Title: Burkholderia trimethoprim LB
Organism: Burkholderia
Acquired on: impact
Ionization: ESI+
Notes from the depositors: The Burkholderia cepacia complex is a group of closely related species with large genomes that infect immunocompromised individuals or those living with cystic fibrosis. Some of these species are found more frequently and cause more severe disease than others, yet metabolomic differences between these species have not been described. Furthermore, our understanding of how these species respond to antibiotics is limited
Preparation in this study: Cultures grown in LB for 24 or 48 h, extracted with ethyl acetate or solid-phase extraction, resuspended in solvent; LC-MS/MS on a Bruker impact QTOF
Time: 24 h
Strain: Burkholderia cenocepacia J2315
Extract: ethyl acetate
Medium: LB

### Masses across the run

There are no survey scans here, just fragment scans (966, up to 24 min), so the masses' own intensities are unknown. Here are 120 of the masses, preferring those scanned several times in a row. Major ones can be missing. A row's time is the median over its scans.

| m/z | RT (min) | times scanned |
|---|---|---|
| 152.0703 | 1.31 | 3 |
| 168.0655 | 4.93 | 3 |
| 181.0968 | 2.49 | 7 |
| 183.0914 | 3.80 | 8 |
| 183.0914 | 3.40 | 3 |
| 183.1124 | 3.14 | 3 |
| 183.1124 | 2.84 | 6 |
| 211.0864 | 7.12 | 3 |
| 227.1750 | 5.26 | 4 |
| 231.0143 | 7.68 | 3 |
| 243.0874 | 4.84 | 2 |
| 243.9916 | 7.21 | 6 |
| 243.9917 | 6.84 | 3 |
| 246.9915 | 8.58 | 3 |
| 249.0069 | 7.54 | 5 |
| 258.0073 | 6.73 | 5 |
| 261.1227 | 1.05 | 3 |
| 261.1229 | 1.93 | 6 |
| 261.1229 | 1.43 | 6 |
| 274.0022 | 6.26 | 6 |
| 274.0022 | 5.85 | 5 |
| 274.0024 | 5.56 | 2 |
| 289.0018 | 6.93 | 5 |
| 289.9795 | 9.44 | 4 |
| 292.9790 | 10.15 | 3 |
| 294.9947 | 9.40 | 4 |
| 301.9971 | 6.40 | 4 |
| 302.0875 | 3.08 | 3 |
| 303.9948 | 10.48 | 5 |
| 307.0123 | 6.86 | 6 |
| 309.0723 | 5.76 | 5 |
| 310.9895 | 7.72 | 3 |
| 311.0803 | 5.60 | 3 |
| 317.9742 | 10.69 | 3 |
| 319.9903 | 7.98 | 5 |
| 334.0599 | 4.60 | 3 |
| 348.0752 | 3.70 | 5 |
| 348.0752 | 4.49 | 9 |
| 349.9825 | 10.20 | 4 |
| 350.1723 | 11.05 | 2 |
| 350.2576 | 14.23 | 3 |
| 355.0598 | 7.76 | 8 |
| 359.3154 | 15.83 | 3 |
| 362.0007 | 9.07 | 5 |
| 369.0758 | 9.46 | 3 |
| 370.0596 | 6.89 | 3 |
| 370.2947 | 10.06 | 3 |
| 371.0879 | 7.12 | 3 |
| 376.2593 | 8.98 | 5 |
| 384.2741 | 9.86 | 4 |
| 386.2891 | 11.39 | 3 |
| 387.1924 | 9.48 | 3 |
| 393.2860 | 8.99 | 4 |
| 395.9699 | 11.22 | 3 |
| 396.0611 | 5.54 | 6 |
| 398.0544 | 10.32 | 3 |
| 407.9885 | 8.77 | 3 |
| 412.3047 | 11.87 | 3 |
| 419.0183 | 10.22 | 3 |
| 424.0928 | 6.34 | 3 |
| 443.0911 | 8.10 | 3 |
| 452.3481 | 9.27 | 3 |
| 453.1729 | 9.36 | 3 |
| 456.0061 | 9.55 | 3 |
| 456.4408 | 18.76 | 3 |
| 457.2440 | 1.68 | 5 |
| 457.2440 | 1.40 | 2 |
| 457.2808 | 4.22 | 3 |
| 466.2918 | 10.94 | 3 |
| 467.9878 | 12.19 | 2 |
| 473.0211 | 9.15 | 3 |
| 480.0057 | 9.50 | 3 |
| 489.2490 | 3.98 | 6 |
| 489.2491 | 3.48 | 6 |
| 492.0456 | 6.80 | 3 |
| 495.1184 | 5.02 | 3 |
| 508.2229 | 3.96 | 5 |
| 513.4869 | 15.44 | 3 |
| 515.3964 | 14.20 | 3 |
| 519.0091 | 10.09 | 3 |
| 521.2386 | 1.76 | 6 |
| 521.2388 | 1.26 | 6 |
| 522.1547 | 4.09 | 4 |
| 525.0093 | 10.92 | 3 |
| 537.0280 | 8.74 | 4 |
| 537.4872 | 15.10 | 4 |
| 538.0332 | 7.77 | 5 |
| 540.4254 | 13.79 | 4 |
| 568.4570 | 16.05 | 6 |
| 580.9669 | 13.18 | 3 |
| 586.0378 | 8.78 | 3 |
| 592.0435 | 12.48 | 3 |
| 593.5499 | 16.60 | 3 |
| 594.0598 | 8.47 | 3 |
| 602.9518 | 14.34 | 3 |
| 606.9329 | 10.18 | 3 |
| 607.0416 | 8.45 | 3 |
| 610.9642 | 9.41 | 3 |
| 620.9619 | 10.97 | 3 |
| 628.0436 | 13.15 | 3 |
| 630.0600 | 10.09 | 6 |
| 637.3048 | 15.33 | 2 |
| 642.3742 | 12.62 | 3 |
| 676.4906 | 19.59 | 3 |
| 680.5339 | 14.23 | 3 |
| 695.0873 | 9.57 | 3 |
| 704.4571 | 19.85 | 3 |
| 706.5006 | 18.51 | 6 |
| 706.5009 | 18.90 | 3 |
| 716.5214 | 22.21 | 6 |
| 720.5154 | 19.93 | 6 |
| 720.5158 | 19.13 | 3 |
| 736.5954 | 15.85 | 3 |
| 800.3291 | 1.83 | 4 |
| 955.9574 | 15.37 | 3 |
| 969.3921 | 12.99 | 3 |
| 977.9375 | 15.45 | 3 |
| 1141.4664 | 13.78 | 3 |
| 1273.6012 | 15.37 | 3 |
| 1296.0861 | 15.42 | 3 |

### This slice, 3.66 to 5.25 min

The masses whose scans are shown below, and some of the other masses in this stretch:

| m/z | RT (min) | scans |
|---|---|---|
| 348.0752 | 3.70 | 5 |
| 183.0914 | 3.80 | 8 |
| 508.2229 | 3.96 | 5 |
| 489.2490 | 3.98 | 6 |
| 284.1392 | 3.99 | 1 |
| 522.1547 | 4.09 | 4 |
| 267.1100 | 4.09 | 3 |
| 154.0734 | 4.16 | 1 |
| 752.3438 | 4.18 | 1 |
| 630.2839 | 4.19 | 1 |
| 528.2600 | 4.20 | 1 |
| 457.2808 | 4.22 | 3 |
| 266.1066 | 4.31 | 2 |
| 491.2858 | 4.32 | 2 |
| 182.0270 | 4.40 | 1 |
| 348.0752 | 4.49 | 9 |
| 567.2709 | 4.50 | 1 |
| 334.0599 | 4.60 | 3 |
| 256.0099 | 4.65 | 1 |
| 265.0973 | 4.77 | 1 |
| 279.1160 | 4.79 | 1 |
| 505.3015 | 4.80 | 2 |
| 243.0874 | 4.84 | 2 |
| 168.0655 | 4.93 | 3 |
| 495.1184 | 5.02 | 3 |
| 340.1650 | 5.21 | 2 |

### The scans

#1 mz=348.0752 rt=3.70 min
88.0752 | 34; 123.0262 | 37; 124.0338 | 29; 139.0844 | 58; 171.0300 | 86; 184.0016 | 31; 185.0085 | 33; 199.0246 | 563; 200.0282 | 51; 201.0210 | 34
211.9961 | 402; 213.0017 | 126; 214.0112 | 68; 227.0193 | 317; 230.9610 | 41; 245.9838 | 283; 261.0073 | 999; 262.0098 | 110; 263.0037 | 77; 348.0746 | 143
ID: Ion formula probably C14H22NO3S3+. Confidence 0.87.
Peaks:
  171.0300 C8H11S2+ loss of C6H11NO3S
  199.0246 C9H11OS2+ loss of C5H11NO2S
  211.9961 C9H8O2S2+•
  227.0193 C10H11O2S2+ loss of C4H11NOS
  230.9610 C8H7O2S3+ loss of C6H15NO
  245.9838 C9H10O2S3+•
  261.0073 C10H13O2S3+ loss of C4H9NO
  348.0746 precursor

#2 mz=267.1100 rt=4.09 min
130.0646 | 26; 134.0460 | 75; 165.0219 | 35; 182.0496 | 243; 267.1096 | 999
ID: Ion formula probably C14H16N2NaO2+. Another ion of the same compound would help confirm this.

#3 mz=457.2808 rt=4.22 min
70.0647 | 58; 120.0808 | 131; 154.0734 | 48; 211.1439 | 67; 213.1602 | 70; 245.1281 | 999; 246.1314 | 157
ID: Small ions: 120.0808 C8H10N+, 70.0647 C4H8N+. Ranked ion formulas (unconfirmed): C25H37N4O4+ 0.29.

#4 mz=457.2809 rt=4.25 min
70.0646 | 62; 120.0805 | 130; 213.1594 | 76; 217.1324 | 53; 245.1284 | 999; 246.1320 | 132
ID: Small ions: 120.0805 C8H10N+, 70.0646 C4H8N+. Ranked ion formulas (unconfirmed): C25H37N4O4+ 0.26.

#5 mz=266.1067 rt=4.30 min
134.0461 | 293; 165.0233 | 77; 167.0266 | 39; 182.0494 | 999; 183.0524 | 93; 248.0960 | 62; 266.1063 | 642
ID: [M+H]+ of C11H15N5OS, probably CSc1nc(NCC=C(C)CO)c2[nH]cnc2n1. Confidence 0.73. Likely class: Imidazopyrimidines.
Peaks:
  134.0461 C5H4N5+ loss of C6H12OS
  165.0233 C6H5N4S+ (*c1nc(SC)nc2nc[nH]c12)
  182.0494 C6H8N5S+ (*Nc1nc(SC)nc2nc[nH]c12)
  248.0960 C11H14N5S+ loss of H2O
  266.1063 precursor
Possible structures for C11H15N5OS [M+H]+ (probability):
  CSc1nc(NCC=C(C)CO)c2[nH]cnc2n1 (0.73)
  other (0.27)

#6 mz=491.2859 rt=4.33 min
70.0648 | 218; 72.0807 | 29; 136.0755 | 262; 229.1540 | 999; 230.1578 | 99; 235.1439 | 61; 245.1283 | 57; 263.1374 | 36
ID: Tentatively tyrosyl-l-valyl-l-prolyl-l-leucine, CC(C)CC(NC(=O)C1CCCN1C(=O)C(NC(=O)C(N)Cc1ccc(O)cc1)C(C)C)C(=O)O or a related isomer (C25H38N4O6, [M+H]+). Confidence 0.52.
Peaks:
  70.0648 C4H8N+
  136.0755 C8H10NO+
  229.1540 C11H21N2O3+
  235.1439 C13H19N2O2+
  245.1283 C14H17N2O2+
Possible structures for C25H38N4O6 [M+H]+ (probability):
  tyrosyl-l-valyl-l-prolyl-l-leucine, CC(C)CC(NC(=O)C1CCCN1C(=O)C(NC(=O)C(N)Cc1ccc(O)cc1)C(C)C)C(=O)O (0.27)
  CCC(C)C(NC(=O)C1CCCN1C(=O)C(NC(=O)C(N)Cc1ccc(O)cc1)C(C)C)C(=O)O (in silico) (0.04)
  other (0.69)

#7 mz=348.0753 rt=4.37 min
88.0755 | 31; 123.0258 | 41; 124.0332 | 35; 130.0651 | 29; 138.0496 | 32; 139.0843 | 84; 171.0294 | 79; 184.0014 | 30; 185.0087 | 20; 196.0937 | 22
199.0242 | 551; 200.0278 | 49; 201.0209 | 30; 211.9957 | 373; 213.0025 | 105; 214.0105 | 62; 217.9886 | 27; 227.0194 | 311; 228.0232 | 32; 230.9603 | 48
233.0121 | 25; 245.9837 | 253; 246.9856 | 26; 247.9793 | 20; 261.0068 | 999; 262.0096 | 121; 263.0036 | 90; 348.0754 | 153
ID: Ion formula probably C14H22NO3S3+. Confidence 0.87.
Peaks:
  123.0258 C7H7S+
  171.0294 C8H11S2+ loss of C6H11NO3S
  199.0242 C9H11OS2+ loss of C5H11NO2S
  211.9957 C9H8O2S2+•
  227.0194 C10H11O2S2+ loss of C4H11NOS
  230.9603 C8H7O2S3+ loss of C6H15NO
  245.9837 C9H10O2S3+•
  261.0068 C10H13O2S3+ loss of C4H9NO
  348.0754 precursor

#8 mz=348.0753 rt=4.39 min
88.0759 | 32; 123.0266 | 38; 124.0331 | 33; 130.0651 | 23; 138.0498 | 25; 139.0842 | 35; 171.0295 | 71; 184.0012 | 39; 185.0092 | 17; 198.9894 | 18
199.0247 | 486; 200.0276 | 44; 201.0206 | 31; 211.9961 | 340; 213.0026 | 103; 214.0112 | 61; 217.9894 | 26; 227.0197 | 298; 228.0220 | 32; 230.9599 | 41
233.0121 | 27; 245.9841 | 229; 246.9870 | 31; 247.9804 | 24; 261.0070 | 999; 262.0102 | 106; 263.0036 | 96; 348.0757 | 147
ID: Ion formula probably C14H22NO3S3+. Confidence 0.87.
Peaks:
  171.0295 C8H11S2+ loss of C6H11NO3S
  199.0247 C9H11OS2+ loss of C5H11NO2S
  211.9961 C9H8O2S2+•
  227.0197 C10H11O2S2+ loss of C4H11NOS
  230.9599 C8H7O2S3+ loss of C6H15NO
  245.9841 C9H10O2S3+•
  261.0070 C10H13O2S3+ loss of C4H9NO
  348.0757 precursor

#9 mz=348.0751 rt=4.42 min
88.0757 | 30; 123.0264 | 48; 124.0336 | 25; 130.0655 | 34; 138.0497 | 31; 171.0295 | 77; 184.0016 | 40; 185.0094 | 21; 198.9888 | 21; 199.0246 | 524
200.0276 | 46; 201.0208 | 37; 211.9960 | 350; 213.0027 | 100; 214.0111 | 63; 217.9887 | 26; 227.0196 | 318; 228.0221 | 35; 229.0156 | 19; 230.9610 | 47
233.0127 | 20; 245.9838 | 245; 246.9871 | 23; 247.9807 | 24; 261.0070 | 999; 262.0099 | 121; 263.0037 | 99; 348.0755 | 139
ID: Ion formula probably C14H22NO3S3+. Confidence 0.87.
Peaks:
  123.0264 C7H7S+
  171.0295 C8H11S2+ loss of C6H11NO3S
  199.0246 C9H11OS2+ loss of C5H11NO2S
  211.9960 C9H8O2S2+•
  213.0027 C9H9O2S2+ loss of C5H13NOS
  227.0196 C10H11O2S2+ loss of C4H11NOS
  245.9838 C9H10O2S3+•
  261.0070 C10H13O2S3+ loss of C4H9NO
  348.0755 precursor

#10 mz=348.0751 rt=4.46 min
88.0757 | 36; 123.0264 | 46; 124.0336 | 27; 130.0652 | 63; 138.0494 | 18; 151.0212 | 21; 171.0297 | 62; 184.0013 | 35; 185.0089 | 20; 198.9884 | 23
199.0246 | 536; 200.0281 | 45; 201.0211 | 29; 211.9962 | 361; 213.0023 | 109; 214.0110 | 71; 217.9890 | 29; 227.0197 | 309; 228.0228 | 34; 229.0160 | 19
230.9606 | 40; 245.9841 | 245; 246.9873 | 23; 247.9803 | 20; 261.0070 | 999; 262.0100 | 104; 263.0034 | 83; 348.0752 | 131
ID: Ion formula probably C14H22NO3S3+. Confidence 0.87.
Peaks:
  123.0264 C7H7S+
  130.0652 C9H8N+
  171.0297 C8H11S2+ loss of C6H11NO3S
  199.0246 C9H11OS2+ loss of C5H11NO2S
  211.9962 C9H8O2S2+•
  227.0197 C10H11O2S2+ loss of C4H11NOS
  245.9841 C9H10O2S3+•
  261.0070 C10H13O2S3+ loss of C4H9NO
  348.0752 precursor

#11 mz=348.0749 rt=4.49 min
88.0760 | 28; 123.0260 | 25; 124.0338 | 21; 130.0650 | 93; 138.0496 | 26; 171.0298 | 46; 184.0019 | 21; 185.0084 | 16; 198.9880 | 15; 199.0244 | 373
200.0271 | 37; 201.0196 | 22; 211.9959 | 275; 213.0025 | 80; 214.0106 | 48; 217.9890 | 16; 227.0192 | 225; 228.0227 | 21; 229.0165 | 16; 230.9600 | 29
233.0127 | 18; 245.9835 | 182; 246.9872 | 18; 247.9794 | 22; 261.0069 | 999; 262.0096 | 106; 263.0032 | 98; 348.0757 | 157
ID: Ion formula probably C14H22NO3S3+. Confidence 0.87.
Peaks:
  130.0650 C9H8N+
  171.0298 C8H11S2+ loss of C6H11NO3S
  199.0244 C9H11OS2+ loss of C5H11NO2S
  211.9959 C9H8O2S2+•
  227.0192 C10H11O2S2+ loss of C4H11NOS
  245.9835 C9H10O2S3+•
  261.0069 C10H13O2S3+ loss of C4H9NO
  348.0757 precursor

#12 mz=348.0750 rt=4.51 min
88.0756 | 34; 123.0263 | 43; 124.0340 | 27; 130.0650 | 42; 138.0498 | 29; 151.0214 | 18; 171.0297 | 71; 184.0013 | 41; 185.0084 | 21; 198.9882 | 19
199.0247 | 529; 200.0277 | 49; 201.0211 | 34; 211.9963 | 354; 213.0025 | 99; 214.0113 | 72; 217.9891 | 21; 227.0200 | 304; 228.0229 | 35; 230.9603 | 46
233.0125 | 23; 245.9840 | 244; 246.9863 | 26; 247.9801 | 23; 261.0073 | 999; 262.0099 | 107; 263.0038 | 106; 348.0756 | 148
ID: Ion formula probably C14H22NO3S3+. Confidence 0.87.
Peaks:
  123.0263 C7H7S+
  130.0650 C9H8N+
  171.0297 C8H11S2+ loss of C6H11NO3S
  199.0247 C9H11OS2+ loss of C5H11NO2S
  211.9963 C9H8O2S2+•
  227.0200 C10H11O2S2+ loss of C4H11NOS
  230.9603 C8H7O2S3+ loss of C6H15NO
  245.9840 C9H10O2S3+•
  261.0073 C10H13O2S3+ loss of C4H9NO
  348.0756 precursor

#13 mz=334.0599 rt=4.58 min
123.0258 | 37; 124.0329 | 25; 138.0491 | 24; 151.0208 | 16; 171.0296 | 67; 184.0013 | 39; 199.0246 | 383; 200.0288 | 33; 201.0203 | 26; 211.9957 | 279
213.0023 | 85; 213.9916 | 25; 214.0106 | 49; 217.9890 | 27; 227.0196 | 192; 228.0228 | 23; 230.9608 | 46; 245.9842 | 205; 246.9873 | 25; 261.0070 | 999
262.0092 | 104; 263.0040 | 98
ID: Not annotated.

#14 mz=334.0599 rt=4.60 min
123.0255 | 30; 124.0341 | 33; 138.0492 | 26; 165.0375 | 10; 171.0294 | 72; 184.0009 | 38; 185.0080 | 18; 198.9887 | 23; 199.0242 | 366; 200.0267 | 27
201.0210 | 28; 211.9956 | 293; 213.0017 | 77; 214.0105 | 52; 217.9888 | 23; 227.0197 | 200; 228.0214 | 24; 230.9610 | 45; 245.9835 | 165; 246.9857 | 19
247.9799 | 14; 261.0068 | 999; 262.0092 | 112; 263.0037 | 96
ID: Unknown.

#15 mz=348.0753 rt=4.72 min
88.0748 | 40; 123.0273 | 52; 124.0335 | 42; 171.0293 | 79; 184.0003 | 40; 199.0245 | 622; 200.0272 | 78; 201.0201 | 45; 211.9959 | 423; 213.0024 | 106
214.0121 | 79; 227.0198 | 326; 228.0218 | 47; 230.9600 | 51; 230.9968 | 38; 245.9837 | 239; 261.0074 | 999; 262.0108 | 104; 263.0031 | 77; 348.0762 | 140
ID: Ion formula probably C14H22NO3S3+. Confidence 0.87.
Peaks:
  171.0293 C8H11S2+ loss of C6H11NO3S
  199.0245 C9H11OS2+ loss of C5H11NO2S
  211.9959 C9H8O2S2+•
  227.0198 C10H11O2S2+ loss of C4H11NOS
  230.9600 C8H7O2S3+ loss of C6H15NO
  245.9837 C9H10O2S3+•
  261.0074 C10H13O2S3+ loss of C4H9NO
  348.0762 precursor

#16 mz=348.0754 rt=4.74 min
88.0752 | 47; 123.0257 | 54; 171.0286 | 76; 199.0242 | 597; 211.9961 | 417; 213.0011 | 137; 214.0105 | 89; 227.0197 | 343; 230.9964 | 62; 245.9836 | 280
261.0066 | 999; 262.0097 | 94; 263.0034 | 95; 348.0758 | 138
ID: Ion formula probably C14H22NO3S3+. Confidence 0.87.
Peaks:
  88.0752 C4H10NO+
  123.0257 C7H7S+
  171.0286 C8H11S2+ loss of C6H11NO3S
  199.0242 C9H11OS2+ loss of C5H11NO2S
  211.9961 C9H8O2S2+•
  227.0197 C10H11O2S2+ loss of C4H11NOS
  230.9964 C9H11OS3+ loss of C5H11NO2
  245.9836 C9H10O2S3+•
  261.0066 C10H13O2S3+ loss of C4H9NO
  348.0758 precursor

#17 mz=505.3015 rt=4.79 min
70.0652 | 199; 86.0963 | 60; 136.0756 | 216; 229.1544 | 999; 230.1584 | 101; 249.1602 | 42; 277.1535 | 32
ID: Tentatively CCC(C)C(NC(=O)C1CCCN1C(=O)C(NC(=O)C(N)Cc1ccc(O)cc1)C(C)CC)C(=O)O or a related isomer (C26H40N4O6, [M+H]+). Confidence 0.53.
Peaks:
  70.0652 C4H8N+
  86.0963 C5H12N+
  136.0756 C8H10NO+
  229.1544 C11H21N2O3+
  249.1602 C14H21N2O2+

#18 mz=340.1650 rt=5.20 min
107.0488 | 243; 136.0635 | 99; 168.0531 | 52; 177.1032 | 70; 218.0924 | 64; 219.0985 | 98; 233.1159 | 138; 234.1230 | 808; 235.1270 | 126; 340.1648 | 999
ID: Likely formula C19H21N3O3 ([M+H]+, ion C19H22N3O3+). Confidence 0.82.
Peaks:
  107.0488 C7H7O+
  136.0635 C7H8N2O+•
  218.0924 C11H12N3O2+ loss of C8H10O
  233.1159 C12H15N3O2+•
  234.1230 C12H16N3O2+ loss of C7H6O
  340.1648 precursor

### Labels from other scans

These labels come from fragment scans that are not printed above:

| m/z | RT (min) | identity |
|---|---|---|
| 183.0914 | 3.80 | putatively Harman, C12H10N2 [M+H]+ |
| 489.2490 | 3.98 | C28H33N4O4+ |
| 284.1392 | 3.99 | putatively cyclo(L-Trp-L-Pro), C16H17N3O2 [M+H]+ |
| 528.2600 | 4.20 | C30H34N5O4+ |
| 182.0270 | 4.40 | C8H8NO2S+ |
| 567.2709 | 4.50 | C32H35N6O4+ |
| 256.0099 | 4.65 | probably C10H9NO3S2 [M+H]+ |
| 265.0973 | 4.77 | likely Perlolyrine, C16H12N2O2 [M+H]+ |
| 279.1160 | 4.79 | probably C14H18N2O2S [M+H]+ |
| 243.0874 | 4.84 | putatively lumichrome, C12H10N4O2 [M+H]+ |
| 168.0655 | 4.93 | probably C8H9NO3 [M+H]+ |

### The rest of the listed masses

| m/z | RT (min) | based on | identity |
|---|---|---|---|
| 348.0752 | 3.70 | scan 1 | tentatively C14H22NO3S3+ |
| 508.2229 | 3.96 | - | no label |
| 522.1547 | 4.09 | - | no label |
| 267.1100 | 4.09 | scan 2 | tentatively C14H16N2NaO2+ |
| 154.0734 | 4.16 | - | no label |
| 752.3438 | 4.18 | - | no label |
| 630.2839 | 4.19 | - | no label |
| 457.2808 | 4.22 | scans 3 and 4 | no label |
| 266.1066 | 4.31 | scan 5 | likely CSc1nc(NCC=C(C)CO)c2[nH]cnc2n1, C11H15N5OS [M+H]+ |
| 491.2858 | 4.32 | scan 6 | tentatively tyrosyl-l-valyl-l-prolyl-l-leucine or an isomer, C25H38N4O6 [M+H]+ |
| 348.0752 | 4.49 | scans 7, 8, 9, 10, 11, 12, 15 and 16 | tentatively C14H22NO3S3+ |
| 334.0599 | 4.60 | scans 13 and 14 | no label |
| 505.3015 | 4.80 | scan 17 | tentatively CCC(C)C(NC(=O)C1CCCN1C(=O)C(NC(=O)C(N)Cc1ccc(O)cc1)C(C)CC)C(=O)O or an isomer, C26H40N4O6 [M+H]+ |
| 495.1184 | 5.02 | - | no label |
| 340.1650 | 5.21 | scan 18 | probably C19H21N3O3 [M+H]+ |